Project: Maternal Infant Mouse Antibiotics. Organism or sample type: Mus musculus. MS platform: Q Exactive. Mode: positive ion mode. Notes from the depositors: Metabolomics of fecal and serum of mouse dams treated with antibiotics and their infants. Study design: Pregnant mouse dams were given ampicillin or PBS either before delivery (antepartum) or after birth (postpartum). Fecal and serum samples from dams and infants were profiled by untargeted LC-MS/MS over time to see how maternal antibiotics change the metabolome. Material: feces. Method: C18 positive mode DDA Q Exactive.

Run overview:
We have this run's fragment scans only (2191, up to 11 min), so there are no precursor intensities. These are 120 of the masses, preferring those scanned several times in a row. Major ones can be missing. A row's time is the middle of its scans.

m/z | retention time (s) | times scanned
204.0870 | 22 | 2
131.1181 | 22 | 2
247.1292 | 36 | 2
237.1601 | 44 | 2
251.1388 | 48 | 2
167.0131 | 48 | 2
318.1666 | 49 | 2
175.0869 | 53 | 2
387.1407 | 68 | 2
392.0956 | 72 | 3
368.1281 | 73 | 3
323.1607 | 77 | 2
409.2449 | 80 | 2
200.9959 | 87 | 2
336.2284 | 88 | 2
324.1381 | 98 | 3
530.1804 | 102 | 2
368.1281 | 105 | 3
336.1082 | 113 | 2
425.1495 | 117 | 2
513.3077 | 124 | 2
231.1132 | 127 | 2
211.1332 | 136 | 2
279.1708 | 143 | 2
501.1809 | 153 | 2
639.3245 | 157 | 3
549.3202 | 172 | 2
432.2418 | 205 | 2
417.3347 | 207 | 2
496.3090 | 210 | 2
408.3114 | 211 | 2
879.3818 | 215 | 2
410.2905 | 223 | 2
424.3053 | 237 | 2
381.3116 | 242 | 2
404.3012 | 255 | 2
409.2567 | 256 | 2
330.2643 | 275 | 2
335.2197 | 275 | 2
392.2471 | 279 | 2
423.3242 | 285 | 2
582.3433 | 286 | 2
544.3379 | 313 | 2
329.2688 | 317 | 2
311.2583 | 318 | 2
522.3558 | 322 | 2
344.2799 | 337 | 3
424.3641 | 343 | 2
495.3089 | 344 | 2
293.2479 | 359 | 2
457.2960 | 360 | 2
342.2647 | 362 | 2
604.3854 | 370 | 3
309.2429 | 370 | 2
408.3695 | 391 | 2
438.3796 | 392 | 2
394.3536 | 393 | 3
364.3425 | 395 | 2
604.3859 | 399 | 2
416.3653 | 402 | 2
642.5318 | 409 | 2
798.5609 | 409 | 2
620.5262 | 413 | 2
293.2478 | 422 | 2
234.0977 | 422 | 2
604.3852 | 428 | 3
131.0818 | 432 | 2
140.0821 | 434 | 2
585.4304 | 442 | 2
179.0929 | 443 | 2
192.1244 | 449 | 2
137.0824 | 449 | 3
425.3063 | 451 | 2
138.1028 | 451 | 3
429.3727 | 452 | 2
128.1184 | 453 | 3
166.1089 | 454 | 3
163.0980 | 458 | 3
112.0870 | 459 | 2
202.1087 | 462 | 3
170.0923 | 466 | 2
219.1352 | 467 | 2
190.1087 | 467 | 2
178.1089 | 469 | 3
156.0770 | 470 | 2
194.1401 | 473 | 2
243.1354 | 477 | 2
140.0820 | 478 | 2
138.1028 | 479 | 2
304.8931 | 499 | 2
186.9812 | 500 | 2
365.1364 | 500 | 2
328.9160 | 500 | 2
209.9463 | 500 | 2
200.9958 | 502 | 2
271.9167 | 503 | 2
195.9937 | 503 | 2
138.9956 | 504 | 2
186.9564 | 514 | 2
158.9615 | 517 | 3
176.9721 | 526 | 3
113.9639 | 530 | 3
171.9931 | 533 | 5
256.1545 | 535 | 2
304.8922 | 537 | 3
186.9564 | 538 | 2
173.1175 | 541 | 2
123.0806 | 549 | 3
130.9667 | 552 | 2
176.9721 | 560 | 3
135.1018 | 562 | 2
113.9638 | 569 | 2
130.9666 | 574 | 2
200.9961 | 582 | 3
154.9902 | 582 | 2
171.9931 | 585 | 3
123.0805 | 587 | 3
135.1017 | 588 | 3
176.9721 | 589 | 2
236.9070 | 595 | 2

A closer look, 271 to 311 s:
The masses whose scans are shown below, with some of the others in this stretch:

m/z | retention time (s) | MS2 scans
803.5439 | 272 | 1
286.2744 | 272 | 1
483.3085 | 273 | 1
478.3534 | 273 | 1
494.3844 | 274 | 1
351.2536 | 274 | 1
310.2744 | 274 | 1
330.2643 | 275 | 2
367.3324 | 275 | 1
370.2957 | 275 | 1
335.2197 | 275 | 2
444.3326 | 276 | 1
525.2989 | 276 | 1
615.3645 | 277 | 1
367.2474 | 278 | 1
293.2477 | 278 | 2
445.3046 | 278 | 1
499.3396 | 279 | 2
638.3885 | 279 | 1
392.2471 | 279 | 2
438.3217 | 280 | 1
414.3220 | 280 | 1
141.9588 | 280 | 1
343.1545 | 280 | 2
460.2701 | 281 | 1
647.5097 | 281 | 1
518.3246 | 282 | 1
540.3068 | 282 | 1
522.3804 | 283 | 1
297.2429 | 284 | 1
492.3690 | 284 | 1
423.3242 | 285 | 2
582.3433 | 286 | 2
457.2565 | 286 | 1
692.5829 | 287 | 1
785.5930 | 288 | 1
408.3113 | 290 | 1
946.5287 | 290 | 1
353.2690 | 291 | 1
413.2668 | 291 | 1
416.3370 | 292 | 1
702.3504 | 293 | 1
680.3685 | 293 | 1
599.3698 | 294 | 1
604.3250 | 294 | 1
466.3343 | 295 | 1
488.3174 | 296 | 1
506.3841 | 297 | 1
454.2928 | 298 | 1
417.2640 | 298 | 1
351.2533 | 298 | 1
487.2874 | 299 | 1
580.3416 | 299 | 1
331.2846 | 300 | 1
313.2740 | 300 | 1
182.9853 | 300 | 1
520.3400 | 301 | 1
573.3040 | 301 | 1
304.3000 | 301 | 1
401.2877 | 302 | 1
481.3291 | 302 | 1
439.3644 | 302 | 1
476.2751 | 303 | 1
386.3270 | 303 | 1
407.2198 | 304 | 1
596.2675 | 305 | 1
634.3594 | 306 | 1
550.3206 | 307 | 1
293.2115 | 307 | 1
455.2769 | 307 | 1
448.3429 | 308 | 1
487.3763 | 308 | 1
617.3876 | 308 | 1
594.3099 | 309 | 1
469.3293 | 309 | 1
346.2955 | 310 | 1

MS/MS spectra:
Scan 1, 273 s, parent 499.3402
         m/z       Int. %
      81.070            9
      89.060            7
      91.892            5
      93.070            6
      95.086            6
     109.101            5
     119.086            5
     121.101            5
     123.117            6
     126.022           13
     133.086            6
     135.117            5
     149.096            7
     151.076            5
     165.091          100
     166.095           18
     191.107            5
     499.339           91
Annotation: Likely formula C29H48O5 ([M+Na]+, ion C29H48NaO5+).
Ranked candidates for C29H48O5 [M+Na]+:
- CC1=C(C)C(=O)C(CCC(C)(O)CCCC(C)CCCC(C)CCCC(C)C(=O)O)=C(C)C1=O, p=0.17
- Cc1c(C)c2c(c(C)c1O)CCC(C)(CCCC(C)CCCC(C)(O)CCCC(C)C(=O)O)O2 (in silico), p=0.09
- not listed, p=0.74
Assigned peaks:
- 81.070 = C6H9+
- 93.070 = C7H9+
- 95.086 = C7H11+
- 109.101 = C8H13+
- 119.086 = C9H11+
- 121.101 = C9H13+
- 123.117 = C9H15+
- 135.117 = C10H15+
- 149.096 = C10H13O+
- 151.076 = C9H11O2+
- 165.091 = C10H13O2+
- 191.107 = C12H15O2+
- 499.339 = C29H48NaO5+ precursor

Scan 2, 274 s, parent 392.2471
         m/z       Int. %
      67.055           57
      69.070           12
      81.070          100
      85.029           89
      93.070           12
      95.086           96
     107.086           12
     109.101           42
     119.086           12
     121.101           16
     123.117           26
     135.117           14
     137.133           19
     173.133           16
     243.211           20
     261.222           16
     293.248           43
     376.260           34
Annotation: Likely formula C19H34O5S ([M+NH4]+, ion C19H38NO5S+).
Assigned peaks:
- 67.055 = C5H7+
- 69.070 = C5H9+
- 81.070 = C6H9+
- 85.029 = C4H5O2+
- 93.070 = C7H9+
- 95.086 = C7H11+
- 107.086 = C8H11+
- 109.101 = C8H13+
- 119.086 = C9H11+
- 121.101 = C9H13+
- 123.117 = C9H15+
- 135.117 = C10H15+
- 137.133 = C10H17+
- 173.133 = C13H17+
- 243.211 = C18H27+
- 261.222 = C18H29O+
- 293.248 = C19H33O2+

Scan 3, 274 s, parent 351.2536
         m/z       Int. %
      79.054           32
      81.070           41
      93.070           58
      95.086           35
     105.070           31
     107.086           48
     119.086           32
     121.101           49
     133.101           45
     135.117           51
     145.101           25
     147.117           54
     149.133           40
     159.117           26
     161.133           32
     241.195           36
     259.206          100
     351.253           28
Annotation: Likely formula C21H34O4 ([M+H]+, ion C21H35O4+).
Assigned peaks:
- 79.054 = C6H7+
- 81.070 = C6H9+
- 93.070 = C7H9+
- 95.086 = C7H11+
- 105.070 = C8H9+
- 107.086 = C8H11+
- 119.086 = C9H11+
- 121.101 = C9H13+
- 133.101 = C10H13+
- 135.117 = C10H15+
- 145.101 = C11H13+
- 147.117 = C11H15+
- 149.133 = C11H17+
- 159.117 = C12H15+ loss of C9H20O4
- 161.133 = C12H17+ loss of C9H18O4
- 241.195 = C18H25+
- 259.206 = C18H27O+ loss of C3H8O3
- 351.253 = C21H35O4+ precursor

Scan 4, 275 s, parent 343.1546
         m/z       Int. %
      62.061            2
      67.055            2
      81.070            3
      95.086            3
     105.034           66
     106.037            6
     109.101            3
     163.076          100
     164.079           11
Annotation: Tentatively Di(propylene glycol) dibenzoate, CC(COCC(C)OC(=O)c1ccccc1)OC(=O)c1ccccc1 (C20H22O5, [M+H]+).
Ranked candidates for C20H22O5 [M+H]+:
- Di(propylene glycol) dibenzoate, CC(COCC(C)OC(=O)c1ccccc1)OC(=O)c1ccccc1, p=0.60
- 2-(2-benzoyloxypropoxy)propyl benzoate, CC(COC(=O)c1ccccc1)OCC(C)OC(=O)c1ccccc1, p=0.11
- 3-(3-benzoyloxypropoxy)propyl benzoate, O=C(OCCCOCCCOC(=O)c1ccccc1)c1ccccc1, p=0.10
- 2-(1-benzoyloxypropan-2-yloxy)propyl benzoate, CC(COC(=O)c1ccccc1)OC(C)COC(=O)c1ccccc1, p=0.09
- not listed, p=0.10
Assigned peaks:
- 105.034 = C7H5O+
- 163.076 = C10H11O2+ loss of C10H12O3

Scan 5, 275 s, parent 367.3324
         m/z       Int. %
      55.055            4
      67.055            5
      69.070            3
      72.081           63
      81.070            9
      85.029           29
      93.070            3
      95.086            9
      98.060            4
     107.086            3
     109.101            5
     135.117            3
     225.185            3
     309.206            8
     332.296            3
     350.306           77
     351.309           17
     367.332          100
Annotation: Tentatively the lipid FA 18:2;O amide of putrescine (C22H42N2O2, [M+H]+).
Assigned peaks:
- 55.055 = C4H7+
- 67.055 = C5H7+
- 69.070 = C5H9+
- 72.081 = C4H10N+
- 81.070 = C6H9+
- 85.029 = C4H5O2+
- 95.086 = C7H11+
- 98.060 = C5H8NO+
- 109.101 = C8H13+
- 225.185 = C14H25O2+ loss of C8H18N2
- 332.296 = C22H38NO+ loss of H2O + NH3
- 350.306 = C22H40NO2+ loss of NH3
- 367.332 = C22H43N2O2+ precursor

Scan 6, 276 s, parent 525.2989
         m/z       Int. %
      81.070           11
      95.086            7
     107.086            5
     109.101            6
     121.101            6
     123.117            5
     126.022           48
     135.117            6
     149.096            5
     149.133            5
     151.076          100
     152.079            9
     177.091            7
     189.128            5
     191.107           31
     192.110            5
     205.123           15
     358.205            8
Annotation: Tentative composition C27H45N2O6S+. This ion alone may not settle the call.
Assigned peaks:
- 81.070 = C6H9+
- 95.086 = C7H11+
- 107.086 = C8H11+
- 109.101 = C8H13+
- 121.101 = C9H13+
- 123.117 = C9H15+
- 126.022 = C2H8NO3S+
- 135.117 = C10H15+
- 149.096 = C10H13O+
- 149.133 = C11H17+
- 151.076 = C9H11O2+
- 177.091 = C11H13O2+
- 189.128 = C13H17O+
- 191.107 = C12H15O2+
- 205.123 = C13H17O2+
- 358.205 = C18H32NO4S+ loss of C9H13NO2

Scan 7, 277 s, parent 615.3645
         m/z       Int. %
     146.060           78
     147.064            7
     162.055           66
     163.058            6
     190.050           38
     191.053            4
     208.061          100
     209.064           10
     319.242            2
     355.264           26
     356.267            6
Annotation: Tentative composition C34H51N2O8+.
Assigned peaks:
- 146.060 = C9H8NO+
- 162.055 = C9H8NO2+
- 190.050 = C10H8NO3+
- 208.061 = C10H10NO4+
- 355.264 = C24H35O2+

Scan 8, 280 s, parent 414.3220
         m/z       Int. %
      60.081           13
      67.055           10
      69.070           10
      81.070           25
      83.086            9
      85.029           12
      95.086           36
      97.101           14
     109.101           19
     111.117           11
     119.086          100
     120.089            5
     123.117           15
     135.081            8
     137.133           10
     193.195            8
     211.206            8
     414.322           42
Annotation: Composition C23H44NO5+; not identified further.
Assigned peaks:
- 60.081 = C3H10N+
- 67.055 = C5H7+
- 69.070 = C5H9+
- 81.070 = C6H9+
- 83.086 = C6H11+
- 85.029 = C4H5O2+
- 95.086 = C7H11+
- 97.101 = C7H13+
- 109.101 = C8H13+
- 111.117 = C8H15+
- 119.086 = C9H11+
- 123.117 = C9H15+
- 135.081 = C9H11O+
- 137.133 = C10H17+
- 193.195 = C14H25+
- 211.206 = C14H27O+
- 414.322 = C23H44NO5+ precursor

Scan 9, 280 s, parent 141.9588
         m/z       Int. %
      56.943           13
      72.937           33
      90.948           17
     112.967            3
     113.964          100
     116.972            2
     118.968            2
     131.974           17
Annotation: Reads as inorganic or metal-containing ion.

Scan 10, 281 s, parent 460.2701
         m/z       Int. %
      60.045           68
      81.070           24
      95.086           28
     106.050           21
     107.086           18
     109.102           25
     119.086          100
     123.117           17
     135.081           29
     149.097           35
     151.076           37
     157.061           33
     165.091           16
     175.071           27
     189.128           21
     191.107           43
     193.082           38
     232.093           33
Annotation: Tentative composition C26H38NO6+.
Assigned peaks:
- 60.045 = C2H6NO+
- 81.070 = C6H9+
- 95.086 = C7H11+
- 106.050 = C3H8NO3+
- 107.086 = C8H11+
- 109.102 = C8H13+
- 119.086 = C9H11+
- 123.117 = C9H15+
- 135.081 = C9H11O+
- 149.097 = C10H13O+
- 151.076 = C9H11O2+
- 165.091 = C10H13O2+
- 189.128 = C13H17O+
- 191.107 = C12H15O2+

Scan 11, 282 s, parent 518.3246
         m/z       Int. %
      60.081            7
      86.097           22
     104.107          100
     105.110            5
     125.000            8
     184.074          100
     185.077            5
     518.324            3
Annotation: Fragments are those of a lysophosphatidylcholine. Mass fits LPC 18:3, C26H48NO7P, as [M+H]+.
Assigned peaks:
- 60.081 = C3H10N+
- 86.097 = C5H12N+
- 104.107 = C5H14NO+
- 125.000 = C2H6O4P+
- 184.074 = C5H15NO4P+
- 518.324 = C26H49NO7P+ precursor

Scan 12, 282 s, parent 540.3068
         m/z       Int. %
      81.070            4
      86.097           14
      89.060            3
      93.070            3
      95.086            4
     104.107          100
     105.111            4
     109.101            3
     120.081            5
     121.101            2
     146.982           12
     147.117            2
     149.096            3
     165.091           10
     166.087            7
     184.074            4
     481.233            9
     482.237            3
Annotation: Appears at about the same time as scan 11, and the two masses fit one molecule, C26H48NO7P, as [M+H]+ there and [M+Na]+ here. Tentatively the lipid LPC 18:3 (C26H48NO7P, [M+Na]+).
Assigned peaks:
- 81.070 = C6H9+
- 86.097 = C5H12N+
- 104.107 = C5H14NO+
- 120.081 = C8H10N+
- 146.982 = C2H5NaO4P+
- 165.091 = C10H13O2+
- 166.087 = C9H12NO2+
- 481.233 = C23H39NaO7P+ loss of C3H9N

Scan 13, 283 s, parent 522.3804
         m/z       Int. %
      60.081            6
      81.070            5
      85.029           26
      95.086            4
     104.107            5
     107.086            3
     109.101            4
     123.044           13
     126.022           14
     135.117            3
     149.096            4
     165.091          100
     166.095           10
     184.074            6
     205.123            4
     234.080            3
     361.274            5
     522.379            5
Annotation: Tentative composition C30H52NO6+. A better scan would help confirm this.
Assigned peaks:
- 60.081 = C3H10N+
- 81.070 = C6H9+
- 85.029 = C4H5O2+
- 95.086 = C7H11+
- 104.107 = C5H14NO+
- 123.044 = C7H7O2+
- 165.091 = C10H13O2+
- 205.123 = C13H17O2+
- 361.274 = C23H37O3+ loss of C7H15NO3
- 522.379 = C30H52NO6+ precursor

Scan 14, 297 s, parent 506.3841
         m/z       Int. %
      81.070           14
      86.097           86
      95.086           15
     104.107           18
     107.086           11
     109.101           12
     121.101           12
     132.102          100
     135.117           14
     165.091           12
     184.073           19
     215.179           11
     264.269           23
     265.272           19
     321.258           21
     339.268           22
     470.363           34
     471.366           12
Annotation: [M+H]+ of C30H51NO5; probably leucinodeoxycholic acid, CC(C)CC(NC(=O)CCC(C)C1CCC2C3CCC4CC(O)CCC4(C)C3CC(O)C12C)C(=O)O or a near isomer. Class: Steroids and steroid derivatives.
Assigned peaks:
- 81.070 = C6H9+
- 86.097 = C5H12N+
- 95.086 = C7H11+
- 104.107 = C5H14NO+
- 107.086 = C8H11+
- 109.101 = C8H13+
- 121.101 = C9H13+
- 132.102 = C6H14NO2+
- 135.117 = C10H15+
- 165.091 = C10H13O2+
- 215.179 = C16H23+
- 264.269 = C18H34N+
- 470.363 = C30H48NO3+ loss of 2 H2O

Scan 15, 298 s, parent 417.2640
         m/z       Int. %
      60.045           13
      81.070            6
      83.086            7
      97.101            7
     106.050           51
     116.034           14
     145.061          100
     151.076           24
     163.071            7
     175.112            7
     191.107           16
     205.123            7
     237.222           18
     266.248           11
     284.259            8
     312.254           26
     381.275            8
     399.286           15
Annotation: Tentative composition C25H37O5+. This ion alone may not settle the call. Some main peaks are unassigned, so the spectrum may be mixed.

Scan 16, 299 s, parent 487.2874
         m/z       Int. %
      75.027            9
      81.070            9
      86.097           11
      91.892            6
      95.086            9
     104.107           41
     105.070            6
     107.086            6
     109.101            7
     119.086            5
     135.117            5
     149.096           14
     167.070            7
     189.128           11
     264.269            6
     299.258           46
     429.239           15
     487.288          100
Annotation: By mass alone: 149.096 C10H13O+, 135.117 C10H15+, 119.086 C9H11+, 109.101 C8H13+, 107.086 C8H11+, 105.070 C8H9+, 104.107 C5H14NO+, 95.086 C7H11+, 86.097 C5H12N+, 81.070 C6H9+. No confident formula. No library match.

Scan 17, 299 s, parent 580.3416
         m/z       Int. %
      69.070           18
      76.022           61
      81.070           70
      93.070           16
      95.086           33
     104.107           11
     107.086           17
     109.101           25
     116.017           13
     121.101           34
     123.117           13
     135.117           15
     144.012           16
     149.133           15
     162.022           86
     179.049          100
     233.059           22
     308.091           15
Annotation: Likely formula C30H49N3O6S ([M+H]+, ion C30H50N3O6S+). Class: Carboxylic acids and derivatives.
Ranked candidates for C30H49N3O6S [M+H]+:
- CC(C)=CCCC(C)=CCCC(C)=CCCC(C)=CCSCC(NC(=O)CCC(N)C(=O)O)C(=O)NCC(=O)O, p=0.47
- CC(C)=CCCC(C)=CCCC(C)=CCCC(C)=CCNC(CCC(=O)NC(CS)C(=O)NCC(=O)O)C(=O)O, p=0.14
- not listed, p=0.39
Assigned peaks:
- 69.070 = C5H9+
- 76.022 = C2H6NS+
- 81.070 = C6H9+
- 93.070 = C7H9+
- 95.086 = C7H11+
- 104.107 = C5H14NO+
- 107.086 = C8H11+
- 109.101 = C8H13+
- 116.017 = C4H6NOS+
- 121.101 = C9H13+
- 123.117 = C9H15+
- 135.117 = C10H15+
- 144.012 = C5H6NO2S+
- 149.133 = C11H17+
- 162.022 = C5H8NO3S+
- 308.091 = C10H18N3O6S+

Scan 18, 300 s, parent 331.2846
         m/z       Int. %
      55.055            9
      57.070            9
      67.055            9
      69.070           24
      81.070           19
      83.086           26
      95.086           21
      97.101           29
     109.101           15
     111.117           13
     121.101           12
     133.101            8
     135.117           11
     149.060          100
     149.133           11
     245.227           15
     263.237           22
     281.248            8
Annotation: Composition C19H39O4+; not identified further. Class: Fatty Acyls.
Assigned peaks:
- 55.055 = C4H7+
- 57.070 = C4H9+
- 67.055 = C5H7+
- 69.070 = C5H9+
- 81.070 = C6H9+
- 83.086 = C6H11+
- 95.086 = C7H11+
- 97.101 = C7H13+
- 109.101 = C8H13+
- 111.117 = C8H15+
- 121.101 = C9H13+
- 133.101 = C10H13+
- 135.117 = C10H15+
- 149.133 = C11H17+
- 245.227 = C18H29+
- 263.237 = C18H31O+
- 281.248 = C18H33O2+

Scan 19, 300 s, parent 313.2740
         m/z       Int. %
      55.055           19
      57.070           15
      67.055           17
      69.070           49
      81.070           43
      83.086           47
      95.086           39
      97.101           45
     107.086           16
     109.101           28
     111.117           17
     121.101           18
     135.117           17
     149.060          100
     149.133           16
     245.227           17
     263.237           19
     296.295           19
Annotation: Composition C19H37O3+; not identified further. Class: Fatty Acyls.
Assigned peaks:
- 55.055 = C4H7+
- 57.070 = C4H9+
- 67.055 = C5H7+
- 69.070 = C5H9+
- 81.070 = C6H9+
- 83.086 = C6H11+
- 95.086 = C7H11+
- 97.101 = C7H13+
- 107.086 = C8H11+
- 109.101 = C8H13+
- 111.117 = C8H15+
- 121.101 = C9H13+
- 135.117 = C10H15+
- 149.133 = C11H17+
- 245.227 = C18H29+
- 263.237 = C18H31O+

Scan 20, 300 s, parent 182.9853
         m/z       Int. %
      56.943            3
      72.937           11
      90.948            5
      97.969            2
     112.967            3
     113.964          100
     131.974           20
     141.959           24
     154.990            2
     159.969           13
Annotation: Reads as inorganic or metal-containing ion.

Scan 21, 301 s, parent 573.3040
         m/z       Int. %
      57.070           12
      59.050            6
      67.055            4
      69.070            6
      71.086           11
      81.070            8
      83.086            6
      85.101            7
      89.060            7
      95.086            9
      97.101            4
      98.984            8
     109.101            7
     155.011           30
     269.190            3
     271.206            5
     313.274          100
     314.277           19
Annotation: Probably LPI 16:0, C25H49O12P, as [M+H]+.
Assigned peaks:
- 57.070 = C4H9+
- 59.050 = C3H7O+
- 67.055 = C5H7+
- 69.070 = C5H9+
- 71.086 = C5H11+
- 81.070 = C6H9+
- 83.086 = C6H11+
- 85.101 = C6H13+
- 89.060 = C4H9O2+
- 95.086 = C7H11+
- 97.101 = C7H13+
- 98.984 = H4O4P+
- 109.101 = C8H13+
- 155.011 = C3H8O5P+
- 271.206 = C19H27O+
- 313.274 = C19H37O3+

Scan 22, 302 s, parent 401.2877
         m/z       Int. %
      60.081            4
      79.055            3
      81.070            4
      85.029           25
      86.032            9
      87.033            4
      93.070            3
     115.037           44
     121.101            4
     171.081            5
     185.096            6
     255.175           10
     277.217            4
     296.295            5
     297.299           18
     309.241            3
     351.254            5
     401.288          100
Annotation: Tentative composition C20H42NaO6+.
Assigned peaks:
- 79.055 = C6H7+
- 81.070 = C6H9+
- 85.029 = C4H5O2+
- 93.070 = C7H9+
- 115.037 = C3H8NaO3+
- 121.101 = C9H13+
- 277.217 = C18H29O2+
- 309.241 = C17H34NaO3+ loss of C3H8O3
- 401.288 = C20H42NaO6+ precursor

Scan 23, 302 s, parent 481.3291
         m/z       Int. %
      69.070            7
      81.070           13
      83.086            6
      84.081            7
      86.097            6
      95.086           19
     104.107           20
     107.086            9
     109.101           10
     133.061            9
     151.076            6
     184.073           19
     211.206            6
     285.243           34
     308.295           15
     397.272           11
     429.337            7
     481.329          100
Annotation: By mass alone: 151.076 C9H11O2+, 109.101 C8H13+, 107.086 C8H11+, 104.107 C5H14NO+, 95.086 C7H11+, 86.097 C5H12N+, 84.081 C5H10N+, 83.086 C6H11+, 81.070 C6H9+, 69.070 C5H9+. Ranked ion formulas (unconfirmed): C26H45N2O6+, score 0.24. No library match.

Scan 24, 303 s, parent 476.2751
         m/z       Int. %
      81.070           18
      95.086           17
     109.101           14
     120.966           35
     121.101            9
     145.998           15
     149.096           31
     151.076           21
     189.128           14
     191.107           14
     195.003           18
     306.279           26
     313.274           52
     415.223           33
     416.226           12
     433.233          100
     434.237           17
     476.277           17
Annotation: Probably LPE 16:0, C21H44NO7P, as [M+Na]+.
Assigned peaks:
- 81.070 = C6H9+
- 95.086 = C7H11+
- 109.101 = C8H13+
- 121.101 = C9H13+
- 145.998 = C2H6NNaO3P+
- 149.096 = C10H13O+
- 151.076 = C9H11O2+
- 189.128 = C13H17O+
- 191.107 = C12H15O2+
- 195.003 = C3H9NaO6P+
- 306.279 = C20H36NO+
- 313.274 = C19H37O3+ loss of C2H7NNaO4P
- 415.223 = C19H37NaO6P+ loss of C2H7NO
- 433.233 = C19H39NaO7P+ loss of C2H5N
- 476.277 = C21H44NNaO7P+ precursor

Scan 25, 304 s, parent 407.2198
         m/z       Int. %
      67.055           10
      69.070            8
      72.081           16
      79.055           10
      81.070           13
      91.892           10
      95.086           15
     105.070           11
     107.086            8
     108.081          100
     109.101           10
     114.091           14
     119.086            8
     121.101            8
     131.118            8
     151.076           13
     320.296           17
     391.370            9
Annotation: By mass alone: 151.076 C9H11O2+, 131.118 C6H15N2O+, 121.101 C9H13+, 119.086 C9H11+, 114.091 C6H12NO+, 109.101 C8H13+, 108.081 C7H10N+, 107.086 C8H11+, 105.070 C8H9+, 95.086 C7H11+, 81.070 C6H9+, 79.055 C6H7+, 72.081 C4H10N+, 69.070 C5H9+, 67.055 C5H7+. Ranked ion formulas (unconfirmed): C22H27N6O2+, score 0.21. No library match.

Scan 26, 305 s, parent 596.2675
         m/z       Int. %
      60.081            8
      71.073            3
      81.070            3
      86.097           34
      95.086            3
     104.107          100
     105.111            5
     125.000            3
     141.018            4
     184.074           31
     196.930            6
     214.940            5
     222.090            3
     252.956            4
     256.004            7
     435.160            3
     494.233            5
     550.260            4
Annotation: By mass alone: 104.107 C5H14NO+, 86.097 C5H12N+, 60.081 C3H10N+. No confident formula. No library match.

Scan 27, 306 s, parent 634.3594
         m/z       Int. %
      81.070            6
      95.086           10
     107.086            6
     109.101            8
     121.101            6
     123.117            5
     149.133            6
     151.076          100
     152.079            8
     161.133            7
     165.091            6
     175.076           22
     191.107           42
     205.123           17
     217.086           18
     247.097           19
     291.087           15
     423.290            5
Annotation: Tentative composition C34H52NO10+.
Assigned peaks:
- 81.070 = C6H9+
- 95.086 = C7H11+
- 107.086 = C8H11+
- 109.101 = C8H13+
- 121.101 = C9H13+
- 123.117 = C9H15+
- 149.133 = C11H17+
- 151.076 = C9H11O2+
- 161.133 = C12H17+
- 165.091 = C10H13O2+
- 175.076 = C11H11O2+
- 191.107 = C12H15O2+
- 205.123 = C13H17O2+
- 217.086 = C13H13O3+
- 247.097 = C14H15O4+
- 291.087 = C15H15O6+
- 423.290 = C28H39O3+

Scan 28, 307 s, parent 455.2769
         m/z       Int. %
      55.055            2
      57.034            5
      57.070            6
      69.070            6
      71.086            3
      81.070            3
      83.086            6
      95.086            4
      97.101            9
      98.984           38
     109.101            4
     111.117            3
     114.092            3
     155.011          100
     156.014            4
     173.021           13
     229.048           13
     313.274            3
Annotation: Tentatively the lipid LPG O-15:1 (C21H43O8P, [M+H]+).
Assigned peaks:
- 57.034 = C3H5O+
- 57.070 = C4H9+
- 69.070 = C5H9+
- 83.086 = C6H11+
- 95.086 = C7H11+
- 97.101 = C7H13+
- 98.984 = H4O4P+
- 109.101 = C8H13+
- 155.011 = C3H8O5P+
- 173.021 = C3H10O6P+
- 229.048 = C6H14O7P+

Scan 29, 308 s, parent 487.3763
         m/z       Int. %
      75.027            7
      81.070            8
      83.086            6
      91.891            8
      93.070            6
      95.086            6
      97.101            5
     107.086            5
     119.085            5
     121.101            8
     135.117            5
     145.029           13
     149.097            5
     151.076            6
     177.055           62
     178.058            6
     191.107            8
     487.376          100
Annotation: By mass alone: 151.076 C9H11O2+, 149.097 C10H13O+, 135.117 C10H15+, 121.101 C9H13+, 119.085 C9H11+, 107.086 C8H11+, 97.101 C7H13+, 95.086 C7H11+, 93.070 C7H9+, 83.086 C6H11+, 81.070 C6H9+. No confident formula. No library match.

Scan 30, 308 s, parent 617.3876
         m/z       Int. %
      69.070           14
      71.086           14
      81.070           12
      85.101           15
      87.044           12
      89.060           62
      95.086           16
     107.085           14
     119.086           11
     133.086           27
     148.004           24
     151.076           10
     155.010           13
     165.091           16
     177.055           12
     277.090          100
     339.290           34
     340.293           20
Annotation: By mass alone: 165.091 C10H13O2+, 151.076 C9H11O2+, 133.086 C6H13O3+, 119.086 C9H11+, 107.085 C8H11+, 95.086 C7H11+, 89.060 C4H9O2+, 87.044 C4H7O2+, 85.101 C6H13+, 81.070 C6H9+, 71.086 C5H11+, 69.070 C5H9+. No confident formula. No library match.

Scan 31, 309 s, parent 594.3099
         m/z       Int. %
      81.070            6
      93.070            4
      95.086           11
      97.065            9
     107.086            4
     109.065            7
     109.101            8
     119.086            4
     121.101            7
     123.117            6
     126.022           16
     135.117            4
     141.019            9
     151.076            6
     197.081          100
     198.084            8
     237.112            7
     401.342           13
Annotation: Tentative composition C31H48NO8S+.
Assigned peaks:
- 81.070 = C6H9+
- 93.070 = C7H9+
- 95.086 = C7H11+
- 97.065 = C6H9O+
- 109.065 = C7H9O+
- 109.101 = C8H13+
- 121.101 = C9H13+
- 123.117 = C9H15+
- 126.022 = C2H8NO3S+
- 135.117 = C10H15+
- 141.019 = C6H5O4+
- 151.076 = C9H11O2+
- 197.081 = C10H13O4+
- 237.112 = C13H17O4+
- 401.342 = C27H45O2+ loss of C4H3NO6S

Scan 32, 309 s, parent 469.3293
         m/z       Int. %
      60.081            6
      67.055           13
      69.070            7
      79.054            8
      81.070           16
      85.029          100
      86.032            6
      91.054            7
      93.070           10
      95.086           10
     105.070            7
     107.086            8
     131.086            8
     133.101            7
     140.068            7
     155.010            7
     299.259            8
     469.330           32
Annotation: By mass alone: 133.101 C10H13+, 131.086 C10H11+, 107.086 C8H11+, 105.070 C8H9+, 95.086 C7H11+, 93.070 C7H9+, 91.054 C7H7+, 85.029 C4H5O2+, 81.070 C6H9+, 79.054 C6H7+, 69.070 C5H9+, 67.055 C5H7+, 60.081 C3H10N+. Ranked ion formulas (unconfirmed): C23H50O7P+, score 0.35; C28H46NaO4+, score 0.08. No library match.

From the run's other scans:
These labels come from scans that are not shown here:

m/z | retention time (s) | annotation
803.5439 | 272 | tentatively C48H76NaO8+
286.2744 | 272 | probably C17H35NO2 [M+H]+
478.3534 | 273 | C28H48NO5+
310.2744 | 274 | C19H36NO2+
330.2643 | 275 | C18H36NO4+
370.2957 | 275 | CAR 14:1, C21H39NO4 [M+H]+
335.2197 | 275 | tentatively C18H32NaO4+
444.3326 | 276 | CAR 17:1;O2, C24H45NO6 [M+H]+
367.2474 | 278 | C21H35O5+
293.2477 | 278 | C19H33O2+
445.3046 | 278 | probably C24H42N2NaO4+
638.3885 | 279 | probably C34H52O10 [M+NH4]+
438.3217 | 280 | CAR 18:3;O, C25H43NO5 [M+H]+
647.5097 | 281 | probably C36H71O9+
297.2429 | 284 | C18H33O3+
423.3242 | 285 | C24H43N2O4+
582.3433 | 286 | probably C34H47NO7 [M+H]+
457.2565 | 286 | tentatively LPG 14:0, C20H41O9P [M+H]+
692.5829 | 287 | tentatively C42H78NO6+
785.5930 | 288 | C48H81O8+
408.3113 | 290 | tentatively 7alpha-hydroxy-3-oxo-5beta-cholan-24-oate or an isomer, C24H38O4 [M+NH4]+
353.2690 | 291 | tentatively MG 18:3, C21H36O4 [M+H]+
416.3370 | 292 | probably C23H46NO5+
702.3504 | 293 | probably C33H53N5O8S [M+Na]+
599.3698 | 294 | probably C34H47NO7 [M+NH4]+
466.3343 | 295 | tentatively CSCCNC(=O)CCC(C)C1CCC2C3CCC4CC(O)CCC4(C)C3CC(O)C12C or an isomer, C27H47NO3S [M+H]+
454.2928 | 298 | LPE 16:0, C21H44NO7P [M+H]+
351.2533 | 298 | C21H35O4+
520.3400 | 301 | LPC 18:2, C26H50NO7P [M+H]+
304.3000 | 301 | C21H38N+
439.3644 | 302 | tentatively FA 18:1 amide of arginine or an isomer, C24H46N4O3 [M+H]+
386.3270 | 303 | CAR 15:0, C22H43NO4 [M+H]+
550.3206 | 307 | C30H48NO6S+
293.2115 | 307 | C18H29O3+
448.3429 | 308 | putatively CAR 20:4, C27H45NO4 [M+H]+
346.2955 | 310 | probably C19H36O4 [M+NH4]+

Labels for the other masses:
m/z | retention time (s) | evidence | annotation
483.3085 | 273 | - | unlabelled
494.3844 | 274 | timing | probably [M+NH4]+ of the molecule that gives 499.3396 (C29H48O5)
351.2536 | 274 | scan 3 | probably C21H34O4 [M+H]+
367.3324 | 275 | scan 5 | tentatively FA 18:2;O amide of putrescine, C22H42N2O2 [M+H]+
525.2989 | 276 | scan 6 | tentatively C27H45N2O6S+
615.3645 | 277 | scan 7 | tentatively C34H51N2O8+
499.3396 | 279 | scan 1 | probably C29H48O5 [M+Na]+
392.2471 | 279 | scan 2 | probably C19H34O5S [M+NH4]+
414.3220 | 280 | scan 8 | C23H44NO5+
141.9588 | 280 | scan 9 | probably an inorganic or metal-containing ion
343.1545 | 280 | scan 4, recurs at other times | tentatively Di(propylene glycol) dibenzoate, C20H22O5 [M+H]+, usually a lab contaminant (perhaps background, or a peak's tail)
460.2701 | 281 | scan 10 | tentatively C26H38NO6+
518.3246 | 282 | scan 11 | LPC 18:3, C26H48NO7P [M+H]+
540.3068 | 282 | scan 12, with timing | probably [M+Na]+ of the molecule that gives 518.3246 (LPC 18:3)
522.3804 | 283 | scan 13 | tentatively C30H52NO6+
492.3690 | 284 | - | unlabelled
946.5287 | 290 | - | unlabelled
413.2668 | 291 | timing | probably [M+Na]+ of the molecule that gives 408.3113 (tentatively 7alpha-hydroxy-3-oxo-5beta-cholan-24-oate or an isomer)
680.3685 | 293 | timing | probably [M+H]+ of the molecule that gives 702.3504 (C33H53N5O8S)
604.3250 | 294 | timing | probably [M+Na]+ of the molecule that gives 599.3698 (C34H47NO7)
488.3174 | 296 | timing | probably [M+Na]+ of the molecule that gives 466.3343 (C27H47NO3S)
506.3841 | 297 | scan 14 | likely leucinodeoxycholic acid or an isomer, C30H51NO5 [M+H]+
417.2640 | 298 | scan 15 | tentatively C25H37O5+ (the spectrum may be mixed)
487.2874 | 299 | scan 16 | unlabelled
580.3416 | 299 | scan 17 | probably C30H49N3O6S [M+H]+
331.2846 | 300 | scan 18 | C19H39O4+
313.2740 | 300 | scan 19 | C19H37O3+
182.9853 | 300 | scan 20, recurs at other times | probably an inorganic or metal-containing ion (perhaps background, or a peak's tail)
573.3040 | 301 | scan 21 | likely LPI 16:0, C25H49O12P [M+H]+
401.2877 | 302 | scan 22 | tentatively C20H42NaO6+
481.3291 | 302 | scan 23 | unlabelled
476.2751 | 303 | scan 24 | likely LPE 16:0, C21H44NO7P [M+Na]+
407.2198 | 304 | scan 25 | unlabelled
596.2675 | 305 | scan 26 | unlabelled
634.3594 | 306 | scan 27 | tentatively C34H52NO10+
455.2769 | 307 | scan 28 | tentatively LPG O-15:1, C21H43O8P [M+H]+
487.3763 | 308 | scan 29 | unlabelled
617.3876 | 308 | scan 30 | unlabelled
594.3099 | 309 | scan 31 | tentatively C31H48NO8S+
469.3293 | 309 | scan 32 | unlabelled

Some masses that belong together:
- At 279 s, 2 masses probably come from one molecule, C29H48O5: 499.3396 [M+Na]+ and 494.3844 [M+NH4]+.
- At 282 s, 2 masses probably come from one molecule, LPC 18:3 (C26H48NO7P): 518.3246 [M+H]+ and 540.3068 [M+Na]+.
- At 290 s, 2 masses probably come from one molecule, tentatively 7alpha-hydroxy-3-oxo-5beta-cholan-24-oate or an isomer (C24H38O4): 408.3113 [M+NH4]+ and 413.2668 [M+Na]+.
- At 293 s, 2 masses probably come from one molecule, C33H53N5O8S: 702.3504 [M+Na]+ and 680.3685 [M+H]+.
- At 294 s, 2 masses probably come from one molecule, C34H47NO7: 599.3698 [M+NH4]+ and 604.3250 [M+Na]+.
- At 295 s, 2 masses probably come from one molecule, tentatively CSCCNC(=O)CCC(C)C1CCC2C3CCC4CC(O)CCC4(C)C3CC(O)C12C or an isomer (C27H47NO3S): 466.3343 [M+H]+ and 488.3174 [M+Na]+.